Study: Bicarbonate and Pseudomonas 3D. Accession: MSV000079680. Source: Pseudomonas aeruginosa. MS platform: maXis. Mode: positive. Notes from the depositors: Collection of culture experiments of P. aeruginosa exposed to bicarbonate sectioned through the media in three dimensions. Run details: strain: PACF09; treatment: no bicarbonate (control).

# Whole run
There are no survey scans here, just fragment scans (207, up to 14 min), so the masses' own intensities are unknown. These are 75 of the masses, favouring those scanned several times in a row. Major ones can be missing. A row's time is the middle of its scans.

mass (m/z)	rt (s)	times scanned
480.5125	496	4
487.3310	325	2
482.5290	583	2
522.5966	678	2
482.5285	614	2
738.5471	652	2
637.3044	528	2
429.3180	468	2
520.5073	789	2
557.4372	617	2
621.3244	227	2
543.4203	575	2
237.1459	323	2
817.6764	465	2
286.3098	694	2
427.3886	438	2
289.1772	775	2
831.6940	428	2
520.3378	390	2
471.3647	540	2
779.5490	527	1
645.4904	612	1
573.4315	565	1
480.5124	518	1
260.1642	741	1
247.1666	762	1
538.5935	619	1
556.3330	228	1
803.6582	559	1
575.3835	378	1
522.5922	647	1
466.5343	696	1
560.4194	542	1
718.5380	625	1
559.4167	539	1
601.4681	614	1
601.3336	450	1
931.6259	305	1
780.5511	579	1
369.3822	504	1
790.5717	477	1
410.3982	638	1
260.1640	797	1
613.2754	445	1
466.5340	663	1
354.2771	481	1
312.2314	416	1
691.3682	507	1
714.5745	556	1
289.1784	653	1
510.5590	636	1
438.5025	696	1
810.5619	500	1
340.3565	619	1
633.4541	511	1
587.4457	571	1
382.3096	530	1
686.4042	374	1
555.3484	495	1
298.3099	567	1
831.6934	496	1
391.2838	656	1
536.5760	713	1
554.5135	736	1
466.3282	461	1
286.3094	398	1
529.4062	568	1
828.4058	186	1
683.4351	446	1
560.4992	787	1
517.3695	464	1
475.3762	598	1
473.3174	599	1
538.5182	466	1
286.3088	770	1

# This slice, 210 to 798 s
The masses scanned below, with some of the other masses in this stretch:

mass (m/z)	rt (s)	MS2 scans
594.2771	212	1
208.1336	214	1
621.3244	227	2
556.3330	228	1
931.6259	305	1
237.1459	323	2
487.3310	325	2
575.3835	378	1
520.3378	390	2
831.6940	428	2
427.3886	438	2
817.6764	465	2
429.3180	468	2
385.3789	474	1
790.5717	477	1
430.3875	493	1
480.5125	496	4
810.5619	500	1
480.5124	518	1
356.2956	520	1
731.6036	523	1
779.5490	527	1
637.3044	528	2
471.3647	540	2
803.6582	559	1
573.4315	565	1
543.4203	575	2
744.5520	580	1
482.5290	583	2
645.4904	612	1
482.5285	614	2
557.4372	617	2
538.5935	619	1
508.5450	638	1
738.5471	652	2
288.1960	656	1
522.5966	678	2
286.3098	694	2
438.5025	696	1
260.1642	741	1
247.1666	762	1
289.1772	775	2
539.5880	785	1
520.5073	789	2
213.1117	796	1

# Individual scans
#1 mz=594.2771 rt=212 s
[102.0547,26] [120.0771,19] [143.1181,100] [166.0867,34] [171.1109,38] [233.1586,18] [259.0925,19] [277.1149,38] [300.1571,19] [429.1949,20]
Tentative composition C27H40N5O10+. Confidence 0.54.
Fragment ions:
  429.1949 C18H29N4O8+ (loss of C9H11NO2)
  277.1149 C9H17N4O6+
  259.0925 C10H15N2O6+
  166.0867 C9H12NO2+
  143.1181 C7H15N2O+
  120.0771 C3H10N3O2+
  102.0547 C4H8NO2+

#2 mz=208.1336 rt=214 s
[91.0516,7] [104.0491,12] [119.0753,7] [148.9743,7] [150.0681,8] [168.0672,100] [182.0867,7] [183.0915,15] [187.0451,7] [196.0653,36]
Tentative composition C12H18NO2+. Some main peaks are unassigned, so the spectrum may be mixed.

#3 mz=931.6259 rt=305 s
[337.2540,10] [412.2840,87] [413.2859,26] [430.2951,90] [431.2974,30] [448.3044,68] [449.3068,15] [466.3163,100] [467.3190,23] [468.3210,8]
The ion is C52H87N2O12+. Confidence 1.00. Class: Steroids and steroid derivatives.
Fragment ions:
  466.3163 C26H44NO6+
  448.3044 C26H42NO5+
  430.2951 C26H40NO4+
  412.2840 C26H38NO3+
  337.2540 C24H33O+

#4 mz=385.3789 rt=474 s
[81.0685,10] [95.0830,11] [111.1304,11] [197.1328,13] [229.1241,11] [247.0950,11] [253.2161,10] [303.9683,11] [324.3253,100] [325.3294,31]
Unknown.

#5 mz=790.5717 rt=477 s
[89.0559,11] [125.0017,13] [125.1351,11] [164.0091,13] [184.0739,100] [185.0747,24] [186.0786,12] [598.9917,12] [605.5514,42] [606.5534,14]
ether phosphatidylcholine; PC O-38:7; C46H80NO7P; [M+H]+.
Fragment ions:
  605.5514 C39H73O4+ (loss of C7H8NO3P)

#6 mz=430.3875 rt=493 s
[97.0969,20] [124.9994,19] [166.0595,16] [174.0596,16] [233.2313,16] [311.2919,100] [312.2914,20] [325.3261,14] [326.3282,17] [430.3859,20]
Formula candidates: C25H52NO4+, score 0.10.

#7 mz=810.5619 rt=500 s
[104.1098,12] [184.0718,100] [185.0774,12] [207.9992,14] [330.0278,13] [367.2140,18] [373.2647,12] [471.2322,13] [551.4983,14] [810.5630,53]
Tentative composition C45H81NO9P+. Confidence 0.67. Class: Glycerophospholipids.
Fragment ions:
  810.5630 precursor
  207.9992 C5H7NO6P+
  184.0718 C5H15NO4P+

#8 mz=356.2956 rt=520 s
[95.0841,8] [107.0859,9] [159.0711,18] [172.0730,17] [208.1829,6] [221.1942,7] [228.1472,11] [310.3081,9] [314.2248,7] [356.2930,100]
Fragments with one fitting formula: 107.0859 C8H11+.

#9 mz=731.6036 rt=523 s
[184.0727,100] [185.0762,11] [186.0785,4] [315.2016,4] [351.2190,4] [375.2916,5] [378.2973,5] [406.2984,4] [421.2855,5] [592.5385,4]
[M+H]+ of SM 36:1;O2, C41H83N2O6P (rule-based lipid annotation).
Fragment ions:
  184.0727 C5H15NO4P+

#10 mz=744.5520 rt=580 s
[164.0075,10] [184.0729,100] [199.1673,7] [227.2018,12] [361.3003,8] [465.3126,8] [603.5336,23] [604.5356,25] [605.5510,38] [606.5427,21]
The ion is C41H79NO8P+. Confidence 0.98. Class: Glycerophospholipids.
Fragment ions:
  606.5427 C38H72NO4+ (loss of C3H7O4P)
  605.5510 C39H73O4+ (loss of C2H6NO4P)
  603.5336 C39H71O4+ (loss of C2H8NO4P)
  227.2018 C14H27O2+
  184.0729 C5H15NO4P+

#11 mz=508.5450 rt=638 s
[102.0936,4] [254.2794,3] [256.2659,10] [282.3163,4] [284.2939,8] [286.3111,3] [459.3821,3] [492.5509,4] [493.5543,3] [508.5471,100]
Tentative composition C34H70NO+.

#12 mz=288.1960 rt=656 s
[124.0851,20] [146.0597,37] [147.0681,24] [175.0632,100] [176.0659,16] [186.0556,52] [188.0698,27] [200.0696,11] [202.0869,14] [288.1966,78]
The ion is C18H26NO2+. Confidence 0.98. Class: Quinolines and derivatives.
Fragment ions:
  288.1966 precursor
  202.0869 C12H12NO2+ (loss of C6H14)
  188.0698 C11H10NO2+ (loss of C7H16)
  175.0632 C10H9NO2+•
  147.0681 C9H9NO+•
  146.0597 C9H8NO+ (loss of C9H18O)

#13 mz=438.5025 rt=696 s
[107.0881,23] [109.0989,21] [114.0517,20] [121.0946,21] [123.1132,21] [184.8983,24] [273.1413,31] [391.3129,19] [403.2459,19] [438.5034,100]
Tentative composition C30H64N+. Some main peaks are unassigned, so the spectrum may be mixed.

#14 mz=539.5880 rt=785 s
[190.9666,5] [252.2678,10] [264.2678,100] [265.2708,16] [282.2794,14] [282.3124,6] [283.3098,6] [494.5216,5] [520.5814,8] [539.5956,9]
Formula candidates: C35H75N2O+, score 0.17.

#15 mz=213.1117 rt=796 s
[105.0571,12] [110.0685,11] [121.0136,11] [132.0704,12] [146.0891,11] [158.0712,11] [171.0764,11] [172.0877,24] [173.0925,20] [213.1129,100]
Tentative composition C12H13N4+. The call may need more than this one scan.

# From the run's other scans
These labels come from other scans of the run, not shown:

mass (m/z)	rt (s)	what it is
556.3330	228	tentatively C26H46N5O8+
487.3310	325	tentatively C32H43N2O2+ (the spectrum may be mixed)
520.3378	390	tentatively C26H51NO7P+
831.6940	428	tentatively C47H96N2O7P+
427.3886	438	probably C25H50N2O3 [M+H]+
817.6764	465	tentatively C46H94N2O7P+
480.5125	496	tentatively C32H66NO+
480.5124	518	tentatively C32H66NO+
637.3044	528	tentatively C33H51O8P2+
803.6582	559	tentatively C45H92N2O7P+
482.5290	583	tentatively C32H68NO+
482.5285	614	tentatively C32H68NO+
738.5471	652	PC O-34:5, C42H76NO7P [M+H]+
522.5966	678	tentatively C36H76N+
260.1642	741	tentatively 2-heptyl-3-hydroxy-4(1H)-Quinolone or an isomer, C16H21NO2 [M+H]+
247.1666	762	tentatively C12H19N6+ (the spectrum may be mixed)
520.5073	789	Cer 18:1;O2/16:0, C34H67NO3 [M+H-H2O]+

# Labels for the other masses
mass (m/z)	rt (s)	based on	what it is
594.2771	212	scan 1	tentatively C27H40N5O10+
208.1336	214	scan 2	tentatively C12H18NO2+ (the spectrum may be mixed)
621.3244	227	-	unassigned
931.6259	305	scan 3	C52H87N2O12+
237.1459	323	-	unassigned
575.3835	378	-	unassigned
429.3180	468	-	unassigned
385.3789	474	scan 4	unassigned
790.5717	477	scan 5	PC O-38:7, C46H80NO7P [M+H]+
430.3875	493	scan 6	unassigned
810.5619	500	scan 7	tentatively C45H81NO9P+
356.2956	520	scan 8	unassigned
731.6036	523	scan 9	SM 36:1;O2, C41H83N2O6P [M+H]+
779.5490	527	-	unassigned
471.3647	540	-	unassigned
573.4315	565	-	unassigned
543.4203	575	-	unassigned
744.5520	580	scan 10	C41H79NO8P+
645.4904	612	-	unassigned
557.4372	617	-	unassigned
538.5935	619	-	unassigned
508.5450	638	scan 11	tentatively C34H70NO+
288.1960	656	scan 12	C18H26NO2+
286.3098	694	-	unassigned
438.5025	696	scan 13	tentatively C30H64N+ (the spectrum may be mixed)
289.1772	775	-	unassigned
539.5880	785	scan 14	unassigned
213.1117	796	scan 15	tentatively C12H13N4+